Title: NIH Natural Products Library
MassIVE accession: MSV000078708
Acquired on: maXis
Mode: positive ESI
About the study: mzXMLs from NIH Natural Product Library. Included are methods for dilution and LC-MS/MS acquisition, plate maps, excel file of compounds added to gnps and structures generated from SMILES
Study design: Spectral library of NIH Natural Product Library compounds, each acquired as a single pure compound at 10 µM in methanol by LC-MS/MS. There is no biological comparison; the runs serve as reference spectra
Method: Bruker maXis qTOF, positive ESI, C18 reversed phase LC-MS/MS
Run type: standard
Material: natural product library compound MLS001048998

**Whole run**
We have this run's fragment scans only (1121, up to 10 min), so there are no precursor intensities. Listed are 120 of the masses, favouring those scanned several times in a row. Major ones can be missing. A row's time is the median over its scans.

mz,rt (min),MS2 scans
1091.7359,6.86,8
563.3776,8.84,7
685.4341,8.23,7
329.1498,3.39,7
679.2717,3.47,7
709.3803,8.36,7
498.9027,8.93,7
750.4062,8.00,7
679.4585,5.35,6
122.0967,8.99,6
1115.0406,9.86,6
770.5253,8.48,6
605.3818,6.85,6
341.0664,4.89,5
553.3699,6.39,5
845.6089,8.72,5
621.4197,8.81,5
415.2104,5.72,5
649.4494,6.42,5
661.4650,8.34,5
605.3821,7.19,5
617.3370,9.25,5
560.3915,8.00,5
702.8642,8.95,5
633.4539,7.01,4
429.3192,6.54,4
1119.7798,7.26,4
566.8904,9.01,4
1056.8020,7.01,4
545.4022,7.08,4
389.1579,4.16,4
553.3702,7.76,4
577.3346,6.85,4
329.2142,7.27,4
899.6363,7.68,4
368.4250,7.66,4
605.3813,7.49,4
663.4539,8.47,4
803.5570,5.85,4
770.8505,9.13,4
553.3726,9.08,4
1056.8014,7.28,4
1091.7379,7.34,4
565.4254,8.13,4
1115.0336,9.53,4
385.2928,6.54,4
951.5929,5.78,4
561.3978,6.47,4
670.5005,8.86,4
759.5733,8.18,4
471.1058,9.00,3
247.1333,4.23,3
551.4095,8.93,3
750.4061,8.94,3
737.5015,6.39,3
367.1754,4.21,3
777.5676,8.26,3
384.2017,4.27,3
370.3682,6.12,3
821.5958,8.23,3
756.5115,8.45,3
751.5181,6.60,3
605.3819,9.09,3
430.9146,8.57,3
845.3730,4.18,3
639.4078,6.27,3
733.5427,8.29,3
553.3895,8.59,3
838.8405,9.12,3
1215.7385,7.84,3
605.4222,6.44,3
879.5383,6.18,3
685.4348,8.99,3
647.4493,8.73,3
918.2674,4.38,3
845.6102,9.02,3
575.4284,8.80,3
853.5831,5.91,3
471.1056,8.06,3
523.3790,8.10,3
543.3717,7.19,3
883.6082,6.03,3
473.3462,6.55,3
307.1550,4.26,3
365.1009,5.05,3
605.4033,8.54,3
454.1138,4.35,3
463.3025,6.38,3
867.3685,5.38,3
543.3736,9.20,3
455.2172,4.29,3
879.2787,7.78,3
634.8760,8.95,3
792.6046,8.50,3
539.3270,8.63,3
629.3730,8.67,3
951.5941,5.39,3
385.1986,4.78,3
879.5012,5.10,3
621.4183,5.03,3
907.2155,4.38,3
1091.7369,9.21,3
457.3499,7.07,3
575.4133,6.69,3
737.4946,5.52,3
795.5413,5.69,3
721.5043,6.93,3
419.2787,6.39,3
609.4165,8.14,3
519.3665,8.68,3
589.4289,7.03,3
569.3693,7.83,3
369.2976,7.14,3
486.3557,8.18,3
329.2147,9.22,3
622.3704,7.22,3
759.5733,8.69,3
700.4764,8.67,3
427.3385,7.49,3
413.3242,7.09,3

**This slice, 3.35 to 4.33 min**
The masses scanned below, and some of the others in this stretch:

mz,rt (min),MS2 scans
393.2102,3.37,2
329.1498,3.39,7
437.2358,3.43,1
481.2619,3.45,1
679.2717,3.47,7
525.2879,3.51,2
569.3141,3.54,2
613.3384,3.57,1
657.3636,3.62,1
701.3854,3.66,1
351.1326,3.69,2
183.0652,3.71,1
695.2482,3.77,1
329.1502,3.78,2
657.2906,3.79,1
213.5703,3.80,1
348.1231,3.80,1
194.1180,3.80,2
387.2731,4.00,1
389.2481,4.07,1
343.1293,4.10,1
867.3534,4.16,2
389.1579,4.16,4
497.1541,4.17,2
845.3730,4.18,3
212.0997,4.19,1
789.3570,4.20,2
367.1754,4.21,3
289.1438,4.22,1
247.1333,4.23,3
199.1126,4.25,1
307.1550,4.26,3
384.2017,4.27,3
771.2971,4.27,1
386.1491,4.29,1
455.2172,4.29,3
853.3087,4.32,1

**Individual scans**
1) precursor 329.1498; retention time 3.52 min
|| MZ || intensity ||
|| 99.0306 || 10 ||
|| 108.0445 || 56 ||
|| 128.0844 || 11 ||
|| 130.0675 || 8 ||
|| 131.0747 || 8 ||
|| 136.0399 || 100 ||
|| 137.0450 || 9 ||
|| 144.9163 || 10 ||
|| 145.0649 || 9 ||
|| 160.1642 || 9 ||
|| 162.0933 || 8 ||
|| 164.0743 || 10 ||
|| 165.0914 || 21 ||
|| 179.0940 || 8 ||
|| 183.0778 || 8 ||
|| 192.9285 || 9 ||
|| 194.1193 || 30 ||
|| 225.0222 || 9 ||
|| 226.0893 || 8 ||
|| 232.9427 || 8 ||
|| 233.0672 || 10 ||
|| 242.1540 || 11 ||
[M+H]+ of C18H20N2O4, probably COc1cc2c(cc1OC)CN(C(=O)Cn1ccccc1=O)CC2. Class: Tetrahydroisoquinolines.
Ranked candidates for C18H20N2O4 [M+H]+:
  72% COc1cc2c(cc1OC)CN(C(=O)Cn1ccccc1=O)CC2
  28% something else
Fragment ions:
  108.0445 C6H6NO+ from *Cn1ccccc1=O
  136.0399 C7H6NO2+ from *C(=O)Cn1ccccc1=O
  145.0649 C10H9O+
  162.0933 C10H12NO+
  165.0914 C10H13O2+
  183.0778 C8H11N2O3+
  194.1193 C11H16NO2+ from *N1CCc2cc(OC)c(OC)cc2C1
  226.0893 C14H12NO2+
  242.1540 C16H20NO+

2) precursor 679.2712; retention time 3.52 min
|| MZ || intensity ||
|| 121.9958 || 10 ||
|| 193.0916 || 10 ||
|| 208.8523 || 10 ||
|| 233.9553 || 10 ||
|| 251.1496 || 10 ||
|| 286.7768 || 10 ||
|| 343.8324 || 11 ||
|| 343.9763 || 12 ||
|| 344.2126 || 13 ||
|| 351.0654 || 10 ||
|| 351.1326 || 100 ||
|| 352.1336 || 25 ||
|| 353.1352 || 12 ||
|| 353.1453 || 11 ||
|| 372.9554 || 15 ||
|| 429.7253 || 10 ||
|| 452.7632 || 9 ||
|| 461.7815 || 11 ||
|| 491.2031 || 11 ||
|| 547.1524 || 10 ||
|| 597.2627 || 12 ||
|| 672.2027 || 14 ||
Tentatively COc1cc2c(cc1OC)CN(C(=O)Cn1ccccc1=O)CC2 (C18H20N2O4, [2M+Na]+). This ion alone may not settle the call.
Fragment ions:
  193.0916 C5H13N4O4+
  547.1524 C30H24N2NaO7+

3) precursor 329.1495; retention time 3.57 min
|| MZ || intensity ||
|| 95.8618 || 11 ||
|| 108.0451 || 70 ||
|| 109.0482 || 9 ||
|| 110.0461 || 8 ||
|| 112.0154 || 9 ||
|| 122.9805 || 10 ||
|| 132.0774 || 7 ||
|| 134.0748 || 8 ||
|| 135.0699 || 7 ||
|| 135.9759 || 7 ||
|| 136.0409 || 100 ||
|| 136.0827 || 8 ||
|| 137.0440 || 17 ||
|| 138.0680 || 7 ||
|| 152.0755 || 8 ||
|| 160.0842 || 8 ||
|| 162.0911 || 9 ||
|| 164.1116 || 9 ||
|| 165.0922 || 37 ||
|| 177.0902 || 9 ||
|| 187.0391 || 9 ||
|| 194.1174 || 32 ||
Ion C18H21N2O4+, likely [M+H]+ of C18H20N2O4; structure open.
Ranked candidates for C18H20N2O4 [M+H]+:
  11% COc1cc2c(cc1OC)CN(C(=O)Cn1ccccc1=O)CC2
  89% something else
Fragment ions:
  108.0451 C6H6NO+
  110.0461 C2H8NO4+
  136.0409 C7H6NO2+
  162.0911 C10H12NO+
  165.0922 C10H13O2+
  177.0902 C11H13O2+
  187.0391 C11H7O3+
  194.1174 C11H16NO2+

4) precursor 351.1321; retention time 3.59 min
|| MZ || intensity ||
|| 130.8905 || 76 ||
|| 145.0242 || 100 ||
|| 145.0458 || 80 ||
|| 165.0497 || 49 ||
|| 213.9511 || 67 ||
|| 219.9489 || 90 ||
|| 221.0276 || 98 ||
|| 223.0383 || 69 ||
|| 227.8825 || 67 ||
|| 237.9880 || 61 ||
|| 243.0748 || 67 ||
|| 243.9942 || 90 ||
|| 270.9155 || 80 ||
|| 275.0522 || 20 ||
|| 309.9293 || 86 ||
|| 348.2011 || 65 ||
Ion formula C18H20N2NaO4+; adduct and structure open. This ion alone may not settle the call. Some main peaks are unassigned, so the spectrum may be mixed.

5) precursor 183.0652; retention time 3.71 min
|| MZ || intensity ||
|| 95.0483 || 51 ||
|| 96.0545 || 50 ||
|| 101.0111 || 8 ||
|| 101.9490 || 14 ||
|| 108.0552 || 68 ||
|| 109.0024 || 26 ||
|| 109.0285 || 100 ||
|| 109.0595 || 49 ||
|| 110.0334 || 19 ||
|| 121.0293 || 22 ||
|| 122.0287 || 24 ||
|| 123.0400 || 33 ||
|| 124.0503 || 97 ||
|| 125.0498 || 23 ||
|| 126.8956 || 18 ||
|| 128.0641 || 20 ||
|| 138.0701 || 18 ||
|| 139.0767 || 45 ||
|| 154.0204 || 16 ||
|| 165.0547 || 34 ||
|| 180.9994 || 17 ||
Precursor loses H2O to 165.0547, CO2 to 139.0767.

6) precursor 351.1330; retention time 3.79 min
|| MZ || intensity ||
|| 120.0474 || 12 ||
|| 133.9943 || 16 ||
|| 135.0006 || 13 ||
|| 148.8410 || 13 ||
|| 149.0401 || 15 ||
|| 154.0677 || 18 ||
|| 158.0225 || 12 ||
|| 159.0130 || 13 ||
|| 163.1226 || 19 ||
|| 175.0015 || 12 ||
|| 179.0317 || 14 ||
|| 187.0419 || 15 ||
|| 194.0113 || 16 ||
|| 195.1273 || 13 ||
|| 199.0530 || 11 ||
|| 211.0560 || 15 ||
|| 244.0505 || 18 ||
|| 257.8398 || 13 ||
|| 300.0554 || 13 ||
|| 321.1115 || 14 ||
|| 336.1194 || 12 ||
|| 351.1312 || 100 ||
Ion formula C18H20N2NaO4+; adduct and structure open. This ion alone may not settle the call.

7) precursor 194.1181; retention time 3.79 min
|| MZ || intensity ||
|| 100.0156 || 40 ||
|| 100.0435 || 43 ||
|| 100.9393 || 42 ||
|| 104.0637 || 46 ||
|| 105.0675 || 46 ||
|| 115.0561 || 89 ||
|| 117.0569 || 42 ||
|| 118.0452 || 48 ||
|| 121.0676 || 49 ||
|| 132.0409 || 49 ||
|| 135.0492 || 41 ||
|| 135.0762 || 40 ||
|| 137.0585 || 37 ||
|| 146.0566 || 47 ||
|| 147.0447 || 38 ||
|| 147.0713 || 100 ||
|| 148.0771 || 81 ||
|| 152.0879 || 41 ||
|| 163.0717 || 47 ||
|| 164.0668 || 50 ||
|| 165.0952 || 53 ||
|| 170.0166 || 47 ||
Tentative composition C11H16NO2+. Some main peaks are unassigned, so the spectrum may be mixed.

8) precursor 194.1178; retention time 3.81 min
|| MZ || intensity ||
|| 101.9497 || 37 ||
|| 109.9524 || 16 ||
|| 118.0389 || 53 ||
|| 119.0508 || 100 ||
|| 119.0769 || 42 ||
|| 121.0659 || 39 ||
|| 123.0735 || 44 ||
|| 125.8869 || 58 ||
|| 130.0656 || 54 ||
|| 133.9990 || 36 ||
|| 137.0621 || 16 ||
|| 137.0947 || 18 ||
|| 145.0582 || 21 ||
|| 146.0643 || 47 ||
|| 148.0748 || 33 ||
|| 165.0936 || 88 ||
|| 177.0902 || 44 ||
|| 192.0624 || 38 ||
Ion C11H16NO2+, likely [M+H]+ of C11H15NO2; structure open. Some main peaks are unassigned, so the spectrum may be mixed.

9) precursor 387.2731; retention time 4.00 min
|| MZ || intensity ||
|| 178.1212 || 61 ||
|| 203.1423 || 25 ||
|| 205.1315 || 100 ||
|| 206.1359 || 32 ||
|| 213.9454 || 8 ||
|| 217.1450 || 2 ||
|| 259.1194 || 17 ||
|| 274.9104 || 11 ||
Ion formula C20H36N4NaO2+; adduct and structure open.
Fragment ions:
  205.1315 C10H18N2NaO+
  259.1194 C11H16N4NaO2+

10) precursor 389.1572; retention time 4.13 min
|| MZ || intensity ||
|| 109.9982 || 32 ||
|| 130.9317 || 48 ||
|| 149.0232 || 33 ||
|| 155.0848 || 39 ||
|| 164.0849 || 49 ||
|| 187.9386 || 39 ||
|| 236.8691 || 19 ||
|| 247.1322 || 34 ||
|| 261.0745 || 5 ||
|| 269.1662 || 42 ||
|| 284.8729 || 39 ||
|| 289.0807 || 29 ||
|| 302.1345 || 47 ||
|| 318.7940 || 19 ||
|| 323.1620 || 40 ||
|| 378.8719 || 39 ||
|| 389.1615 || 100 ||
Ion formula C19H26NaO7+; adduct and structure open. This ion alone may not settle the call.

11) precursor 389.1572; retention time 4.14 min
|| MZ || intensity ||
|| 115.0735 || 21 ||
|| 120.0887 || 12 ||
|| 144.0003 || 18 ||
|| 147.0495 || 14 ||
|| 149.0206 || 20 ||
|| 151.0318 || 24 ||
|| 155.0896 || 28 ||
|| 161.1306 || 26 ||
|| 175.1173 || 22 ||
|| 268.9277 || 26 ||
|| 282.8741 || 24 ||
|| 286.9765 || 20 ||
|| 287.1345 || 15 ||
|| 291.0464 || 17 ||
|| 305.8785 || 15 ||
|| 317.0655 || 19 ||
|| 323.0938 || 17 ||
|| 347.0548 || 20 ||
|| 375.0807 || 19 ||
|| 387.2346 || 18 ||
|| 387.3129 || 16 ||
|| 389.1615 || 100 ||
Ion formula C19H26NaO7+; adduct and structure open. This ion alone may not settle the call.

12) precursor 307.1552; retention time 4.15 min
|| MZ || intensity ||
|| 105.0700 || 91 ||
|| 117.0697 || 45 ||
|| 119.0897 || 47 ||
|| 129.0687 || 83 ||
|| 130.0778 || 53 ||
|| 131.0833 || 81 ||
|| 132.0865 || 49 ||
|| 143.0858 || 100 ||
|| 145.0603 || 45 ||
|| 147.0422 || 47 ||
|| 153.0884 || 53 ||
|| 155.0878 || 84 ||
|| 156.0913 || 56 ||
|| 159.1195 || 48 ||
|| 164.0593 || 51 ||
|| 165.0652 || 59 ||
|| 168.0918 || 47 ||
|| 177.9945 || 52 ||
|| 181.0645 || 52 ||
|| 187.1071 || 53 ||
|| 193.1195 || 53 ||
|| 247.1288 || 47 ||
Tentative composition C17H23O5+. This ion alone may not settle the call. Some main peaks are unassigned, so the spectrum may be mixed.

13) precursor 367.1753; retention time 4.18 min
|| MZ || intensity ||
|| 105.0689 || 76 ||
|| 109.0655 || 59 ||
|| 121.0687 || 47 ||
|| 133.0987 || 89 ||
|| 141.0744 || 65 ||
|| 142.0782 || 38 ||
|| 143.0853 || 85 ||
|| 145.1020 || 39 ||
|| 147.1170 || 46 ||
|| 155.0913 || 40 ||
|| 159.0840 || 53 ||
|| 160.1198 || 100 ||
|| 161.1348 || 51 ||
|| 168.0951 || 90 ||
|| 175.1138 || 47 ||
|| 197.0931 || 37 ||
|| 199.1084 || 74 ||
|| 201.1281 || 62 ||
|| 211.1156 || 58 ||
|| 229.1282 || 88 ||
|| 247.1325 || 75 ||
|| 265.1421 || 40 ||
Ion C19H27O7+, likely [M+H]+ of C19H26O7; structure open.

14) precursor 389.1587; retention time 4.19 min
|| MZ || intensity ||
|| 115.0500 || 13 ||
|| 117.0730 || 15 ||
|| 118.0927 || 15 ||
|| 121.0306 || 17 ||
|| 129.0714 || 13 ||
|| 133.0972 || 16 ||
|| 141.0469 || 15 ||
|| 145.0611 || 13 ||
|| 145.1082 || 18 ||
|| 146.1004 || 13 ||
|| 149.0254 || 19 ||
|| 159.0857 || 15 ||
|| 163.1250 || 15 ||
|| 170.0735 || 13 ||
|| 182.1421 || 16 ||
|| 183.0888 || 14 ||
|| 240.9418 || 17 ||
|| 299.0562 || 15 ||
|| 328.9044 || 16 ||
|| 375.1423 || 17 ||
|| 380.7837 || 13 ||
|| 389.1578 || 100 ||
Comes out with scan 13, and together they fit one molecule, C19H26O7, as [M+H]+ there and [M+Na]+ here. That would make the ion C19H26NaO7+.

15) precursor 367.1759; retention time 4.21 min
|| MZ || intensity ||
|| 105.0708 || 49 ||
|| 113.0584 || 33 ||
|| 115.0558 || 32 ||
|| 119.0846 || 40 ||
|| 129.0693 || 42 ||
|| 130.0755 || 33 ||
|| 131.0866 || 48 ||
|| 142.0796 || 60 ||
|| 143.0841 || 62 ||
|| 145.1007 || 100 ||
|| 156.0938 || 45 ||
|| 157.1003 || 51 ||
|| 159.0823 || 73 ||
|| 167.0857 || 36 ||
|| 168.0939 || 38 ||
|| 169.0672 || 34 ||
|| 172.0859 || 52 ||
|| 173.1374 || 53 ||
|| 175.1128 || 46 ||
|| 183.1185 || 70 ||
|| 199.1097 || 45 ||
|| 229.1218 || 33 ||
Tentatively Diacetoxyscirpenol, CC(=O)OCC12CCC(C)=CC1OC1C(O)C(OC(C)=O)C2(C)C12CO2 (C19H26O7, [M+H]+).
Ranked candidates for C19H26O7 [M+H]+:
  61% Diacetoxyscirpenol, CC(=O)OCC12CCC(C)=CC1OC1C(O)C(OC(C)=O)C2(C)C12CO2
  7% CC(=O)OCC12C(O)CC(C)=CC1OC1CC(OC(C)=O)C2(C)C12CO2
  5% 3,4-Diacetoxyscirpenol, CC(=O)OC1C2OC3C=C(C)CCC3(CO)C(C)(C1OC(C)=O)C21CO1
  5% CC(=O)OC1C(O)C2OC3C=C(C)CCC3(OC(C)=O)C1(C)C21OC1C
  3% CC(=O)OCC12CCC(C)=CC1OC1C(O)(OC(C)=O)CC2(C)C12CO2
  19% something else
Fragment ions:
  105.0708 C8H9+
  113.0584 C6H9O2+
  115.0558 C9H7+
  119.0846 C9H11+
  129.0693 C10H9+
  131.0866 C10H11+
  143.0841 C11H11+
  145.1007 C11H13+
  157.1003 C12H13+
  159.0823 C11H11O+
  167.0857 C13H11+
  169.0672 C12H9O+
  175.1128 C12H15O+
  183.1185 C14H15+
  229.1218 C15H17O2+

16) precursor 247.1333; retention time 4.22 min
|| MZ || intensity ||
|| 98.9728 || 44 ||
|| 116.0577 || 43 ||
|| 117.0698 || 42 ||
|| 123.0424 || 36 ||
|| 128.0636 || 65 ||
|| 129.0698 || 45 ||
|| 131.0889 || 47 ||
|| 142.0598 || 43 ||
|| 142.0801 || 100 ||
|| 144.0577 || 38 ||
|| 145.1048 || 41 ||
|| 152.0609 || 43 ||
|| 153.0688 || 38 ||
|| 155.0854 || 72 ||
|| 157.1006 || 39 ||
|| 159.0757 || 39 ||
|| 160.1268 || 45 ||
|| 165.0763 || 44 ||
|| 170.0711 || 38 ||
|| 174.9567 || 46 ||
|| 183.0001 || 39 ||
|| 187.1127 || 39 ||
Tentative composition C15H19O3+. Possibly formed in the source. Some main peaks are unassigned, so the spectrum may be mixed.

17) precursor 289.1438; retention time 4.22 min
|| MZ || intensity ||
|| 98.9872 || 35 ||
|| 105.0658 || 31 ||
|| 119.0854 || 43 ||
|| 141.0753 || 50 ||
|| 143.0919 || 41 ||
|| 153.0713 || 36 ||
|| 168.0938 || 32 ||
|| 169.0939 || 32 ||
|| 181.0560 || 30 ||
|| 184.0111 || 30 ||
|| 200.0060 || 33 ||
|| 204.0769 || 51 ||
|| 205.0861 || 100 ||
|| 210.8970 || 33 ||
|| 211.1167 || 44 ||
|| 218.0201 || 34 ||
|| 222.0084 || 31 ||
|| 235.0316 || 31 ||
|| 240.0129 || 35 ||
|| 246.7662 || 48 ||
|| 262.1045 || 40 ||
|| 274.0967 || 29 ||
Tentative composition C17H21O4+. Some main peaks are unassigned, so the spectrum may be mixed.

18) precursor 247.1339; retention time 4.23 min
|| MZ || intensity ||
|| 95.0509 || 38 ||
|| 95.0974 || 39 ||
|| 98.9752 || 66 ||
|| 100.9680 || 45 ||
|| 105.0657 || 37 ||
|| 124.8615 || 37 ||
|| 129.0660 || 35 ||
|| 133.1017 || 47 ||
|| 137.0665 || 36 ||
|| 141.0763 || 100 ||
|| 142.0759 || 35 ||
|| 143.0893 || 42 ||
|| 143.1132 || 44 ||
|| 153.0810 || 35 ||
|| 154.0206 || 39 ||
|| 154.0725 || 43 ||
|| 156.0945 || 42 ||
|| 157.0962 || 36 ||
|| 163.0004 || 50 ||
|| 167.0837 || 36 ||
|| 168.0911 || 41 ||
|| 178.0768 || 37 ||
Tentative composition C15H19O3+. A better scan would help confirm this. Some main peaks are unassigned, so the spectrum may be mixed.

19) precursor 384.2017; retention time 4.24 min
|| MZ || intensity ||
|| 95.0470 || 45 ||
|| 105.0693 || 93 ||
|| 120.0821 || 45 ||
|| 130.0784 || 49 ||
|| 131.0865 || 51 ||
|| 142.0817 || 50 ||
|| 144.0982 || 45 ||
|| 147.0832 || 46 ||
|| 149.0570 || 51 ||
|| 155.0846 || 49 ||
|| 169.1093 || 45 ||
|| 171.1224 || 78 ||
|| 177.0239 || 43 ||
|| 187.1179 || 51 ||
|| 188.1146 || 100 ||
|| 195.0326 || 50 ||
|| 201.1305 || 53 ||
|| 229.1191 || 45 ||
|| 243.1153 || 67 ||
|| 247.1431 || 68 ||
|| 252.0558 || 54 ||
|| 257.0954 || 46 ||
Ion formula C19H30NO7+; adduct and structure open. This ion alone may not settle the call. Some main peaks are unassigned, so the spectrum may be mixed.

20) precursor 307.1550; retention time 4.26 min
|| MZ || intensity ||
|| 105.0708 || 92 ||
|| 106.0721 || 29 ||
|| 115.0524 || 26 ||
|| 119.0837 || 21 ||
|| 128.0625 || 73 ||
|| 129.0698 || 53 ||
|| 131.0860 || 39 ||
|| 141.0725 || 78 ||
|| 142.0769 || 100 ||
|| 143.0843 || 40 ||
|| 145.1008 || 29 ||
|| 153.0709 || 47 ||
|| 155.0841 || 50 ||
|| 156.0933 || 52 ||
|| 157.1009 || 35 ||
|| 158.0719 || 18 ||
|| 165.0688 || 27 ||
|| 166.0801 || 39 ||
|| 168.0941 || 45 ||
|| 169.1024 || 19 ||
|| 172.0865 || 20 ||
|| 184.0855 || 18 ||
Tentative composition C17H23O5+. This ion alone may not settle the call.
Fragment ions:
  105.0708 C8H9+
  129.0698 C10H9+
  131.0860 C10H11+
  143.0843 C11H11+
  145.1008 C11H13+
  153.0709 C12H9+
  155.0841 C12H11+
  157.1009 C12H13+
  165.0688 C13H9+
  169.1024 C13H13+

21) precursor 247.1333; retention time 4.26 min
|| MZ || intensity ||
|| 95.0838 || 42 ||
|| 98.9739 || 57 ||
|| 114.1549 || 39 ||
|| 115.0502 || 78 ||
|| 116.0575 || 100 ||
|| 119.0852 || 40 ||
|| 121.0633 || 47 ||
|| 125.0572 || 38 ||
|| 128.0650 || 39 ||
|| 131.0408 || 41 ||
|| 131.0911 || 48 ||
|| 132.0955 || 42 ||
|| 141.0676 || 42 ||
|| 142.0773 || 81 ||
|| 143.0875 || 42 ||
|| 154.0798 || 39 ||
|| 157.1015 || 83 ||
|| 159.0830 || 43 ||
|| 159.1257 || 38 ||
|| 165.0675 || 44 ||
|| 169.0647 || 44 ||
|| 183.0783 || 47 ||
Tentative composition C15H19O3+. Possibly formed in the source. Some main peaks are unassigned, so the spectrum may be mixed.

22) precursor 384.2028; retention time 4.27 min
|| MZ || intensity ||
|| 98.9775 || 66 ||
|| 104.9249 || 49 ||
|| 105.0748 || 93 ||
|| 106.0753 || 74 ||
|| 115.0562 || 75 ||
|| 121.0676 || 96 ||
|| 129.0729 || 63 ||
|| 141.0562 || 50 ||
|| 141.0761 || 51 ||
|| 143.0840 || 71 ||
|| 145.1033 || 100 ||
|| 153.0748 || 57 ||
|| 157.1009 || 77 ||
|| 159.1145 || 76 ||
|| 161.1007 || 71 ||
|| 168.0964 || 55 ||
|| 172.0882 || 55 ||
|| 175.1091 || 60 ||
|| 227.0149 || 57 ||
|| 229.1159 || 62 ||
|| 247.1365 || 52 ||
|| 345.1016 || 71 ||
Tentative composition C19H30NO7+. This ion alone may not settle the call. Some main peaks are unassigned, so the spectrum may be mixed.

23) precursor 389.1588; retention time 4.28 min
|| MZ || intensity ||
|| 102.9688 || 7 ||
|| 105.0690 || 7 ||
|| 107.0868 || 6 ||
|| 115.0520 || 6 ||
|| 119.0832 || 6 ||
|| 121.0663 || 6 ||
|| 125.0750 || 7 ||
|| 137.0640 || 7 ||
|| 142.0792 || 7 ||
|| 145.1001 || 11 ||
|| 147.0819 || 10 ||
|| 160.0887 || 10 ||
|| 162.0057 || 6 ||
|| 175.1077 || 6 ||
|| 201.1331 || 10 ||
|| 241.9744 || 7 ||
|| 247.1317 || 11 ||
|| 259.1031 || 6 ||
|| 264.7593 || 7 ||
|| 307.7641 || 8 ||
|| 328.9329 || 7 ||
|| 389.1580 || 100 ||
Appears at about the same time as scan 15, and the two masses fit one molecule, C19H26O7, as [M+H]+ there and [M+Na]+ here. So this ion is probably C19H26NaO7+.

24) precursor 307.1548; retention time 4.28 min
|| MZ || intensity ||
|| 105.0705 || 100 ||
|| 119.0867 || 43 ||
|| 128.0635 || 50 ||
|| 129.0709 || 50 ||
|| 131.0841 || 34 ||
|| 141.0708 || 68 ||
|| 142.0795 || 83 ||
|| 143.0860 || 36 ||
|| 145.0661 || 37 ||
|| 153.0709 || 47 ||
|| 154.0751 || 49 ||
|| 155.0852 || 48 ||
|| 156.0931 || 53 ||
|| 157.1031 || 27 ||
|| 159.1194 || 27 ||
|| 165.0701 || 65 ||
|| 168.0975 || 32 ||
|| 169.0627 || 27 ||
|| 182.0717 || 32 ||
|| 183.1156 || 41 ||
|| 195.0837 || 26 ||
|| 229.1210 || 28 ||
Tentative composition C17H23O5+. This ion alone may not settle the call.
Fragment ions:
  105.0705 C8H9+
  119.0867 C9H11+
  129.0709 C10H9+
  131.0841 C10H11+
  141.0708 C11H9+
  143.0860 C11H11+
  145.0661 C10H9O+
  153.0709 C12H9+
  155.0852 C12H11+
  157.1031 C12H13+
  165.0701 C13H9+
  183.1156 C14H15+
  229.1210 C15H17O2+

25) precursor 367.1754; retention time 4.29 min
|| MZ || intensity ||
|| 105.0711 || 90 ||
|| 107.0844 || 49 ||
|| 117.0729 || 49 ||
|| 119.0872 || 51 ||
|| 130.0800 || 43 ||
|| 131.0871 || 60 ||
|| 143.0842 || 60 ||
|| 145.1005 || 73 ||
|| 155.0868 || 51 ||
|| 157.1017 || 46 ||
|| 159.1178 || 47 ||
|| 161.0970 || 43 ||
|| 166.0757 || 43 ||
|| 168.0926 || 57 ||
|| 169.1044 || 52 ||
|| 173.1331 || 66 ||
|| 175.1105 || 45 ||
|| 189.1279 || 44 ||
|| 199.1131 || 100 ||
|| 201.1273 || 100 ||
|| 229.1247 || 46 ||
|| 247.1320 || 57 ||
Tentative: Diacetoxyscirpenol (C19H26O7, [M+H]+), CC(=O)OCC12CCC(C)=CC1OC1C(O)C(OC(C)=O)C2(C)C12CO2, or a close isomer. Belongs to Lipids and lipid-like molecules / Prenol lipids.
Fragment ions:
  105.0711 C8H9+
  107.0844 C8H11+
  119.0872 C9H11+
  131.0871 C10H11+
  143.0842 C11H11+
  145.1005 C11H13+
  155.0868 C12H11+
  157.1017 C12H13+
  159.1178 C12H15+
  161.0970 C11H13O+
  173.1331 C13H17+
  175.1105 C12H15O+
  189.1279 C13H17O+
  199.1131 C14H15O+
  201.1273 C14H17O+
  229.1247 C15H17O2+
  247.1320 C15H19O3+

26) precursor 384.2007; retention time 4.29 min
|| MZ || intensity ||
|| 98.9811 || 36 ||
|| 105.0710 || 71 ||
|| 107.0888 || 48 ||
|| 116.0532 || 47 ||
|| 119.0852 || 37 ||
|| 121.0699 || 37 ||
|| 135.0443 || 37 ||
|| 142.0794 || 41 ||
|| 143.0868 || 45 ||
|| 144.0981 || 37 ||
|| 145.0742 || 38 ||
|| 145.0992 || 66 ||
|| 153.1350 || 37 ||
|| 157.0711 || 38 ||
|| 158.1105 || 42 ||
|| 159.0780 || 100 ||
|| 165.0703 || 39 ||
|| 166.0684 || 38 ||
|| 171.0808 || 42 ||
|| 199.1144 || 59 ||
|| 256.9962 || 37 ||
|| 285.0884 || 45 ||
Tentative composition C19H30NO7+. Some main peaks are unassigned, so the spectrum may be mixed.

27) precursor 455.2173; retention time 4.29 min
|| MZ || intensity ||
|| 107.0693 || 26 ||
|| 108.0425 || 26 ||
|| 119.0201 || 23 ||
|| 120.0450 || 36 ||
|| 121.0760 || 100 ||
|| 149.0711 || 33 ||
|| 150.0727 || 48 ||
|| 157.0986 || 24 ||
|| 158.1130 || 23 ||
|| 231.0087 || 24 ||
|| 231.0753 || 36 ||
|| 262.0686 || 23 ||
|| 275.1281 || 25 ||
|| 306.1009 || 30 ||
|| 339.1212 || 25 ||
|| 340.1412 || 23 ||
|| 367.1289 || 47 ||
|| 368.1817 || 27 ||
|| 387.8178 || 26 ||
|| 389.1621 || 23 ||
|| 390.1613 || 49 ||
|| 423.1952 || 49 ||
Precursor loses CH4O to 423.1952. Fragments with one fitting formula: 107.0693 C4H11O3+.

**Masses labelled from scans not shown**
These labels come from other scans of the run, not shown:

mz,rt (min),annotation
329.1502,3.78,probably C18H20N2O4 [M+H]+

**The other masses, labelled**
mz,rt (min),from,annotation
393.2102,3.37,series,"probably a PEG-type polymer or detergent, in a series 44.026 Da apart in neutral mass"
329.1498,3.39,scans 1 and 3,"likely COc1cc2c(cc1OC)CN(C(=O)Cn1ccccc1=O)CC2, C18H20N2O4 [M+H]+"
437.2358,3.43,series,"probably a PEG-type polymer or detergent, in a series 44.026 Da apart in neutral mass"
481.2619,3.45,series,"probably a PEG-type polymer or detergent, in a series 44.026 Da apart in neutral mass"
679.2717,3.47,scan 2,"tentatively COc1cc2c(cc1OC)CN(C(=O)Cn1ccccc1=O)CC2, C18H20N2O4 [2M+Na]+"
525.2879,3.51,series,"probably a PEG-type polymer or detergent, in a series 44.026 Da apart in neutral mass"
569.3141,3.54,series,"probably a PEG-type polymer or detergent, in a series 44.026 Da apart in neutral mass"
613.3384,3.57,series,"probably a PEG-type polymer or detergent, in a series 44.026 Da apart in neutral mass"
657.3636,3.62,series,"probably a PEG-type polymer or detergent, in a series 44.026 Da apart in neutral mass"
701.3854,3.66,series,"probably a PEG-type polymer or detergent, in a series 44.026 Da apart in neutral mass"
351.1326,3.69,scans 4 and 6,probably C18H20N2NaO4+ (the spectrum may be mixed)
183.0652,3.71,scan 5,no label
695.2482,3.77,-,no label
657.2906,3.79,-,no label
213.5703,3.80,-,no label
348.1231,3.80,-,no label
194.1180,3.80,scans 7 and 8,probably C11H15NO2 [M+H]+ (the spectrum may be mixed)
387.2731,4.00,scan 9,C20H36N4NaO2+
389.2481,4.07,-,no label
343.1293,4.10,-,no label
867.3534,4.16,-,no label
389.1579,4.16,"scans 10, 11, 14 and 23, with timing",probably [M+Na]+ of the molecule that gives 367.1754 (tentatively Diacetoxyscirpenol)
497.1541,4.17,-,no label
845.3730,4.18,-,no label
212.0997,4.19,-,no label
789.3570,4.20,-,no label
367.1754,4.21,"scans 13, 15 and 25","tentatively Diacetoxyscirpenol, C19H26O7 [M+H]+"
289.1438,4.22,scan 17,tentatively C17H21O4+ (the spectrum may be mixed)
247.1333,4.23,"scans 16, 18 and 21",tentatively C15H19O3+ (the spectrum may be mixed)
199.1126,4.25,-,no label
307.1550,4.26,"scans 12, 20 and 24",tentatively C17H23O5+ (the spectrum may be mixed)
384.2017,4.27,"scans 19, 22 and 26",probably C19H30NO7+ (the spectrum may be mixed)
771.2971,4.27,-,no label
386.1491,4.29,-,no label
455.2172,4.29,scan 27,no label
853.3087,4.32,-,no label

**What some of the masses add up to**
- At 4.21 min, 2 masses probably come from one molecule, tentatively Diacetoxyscirpenol (C19H26O7): 367.1754 [M+H]+ and 389.1579 [M+Na]+.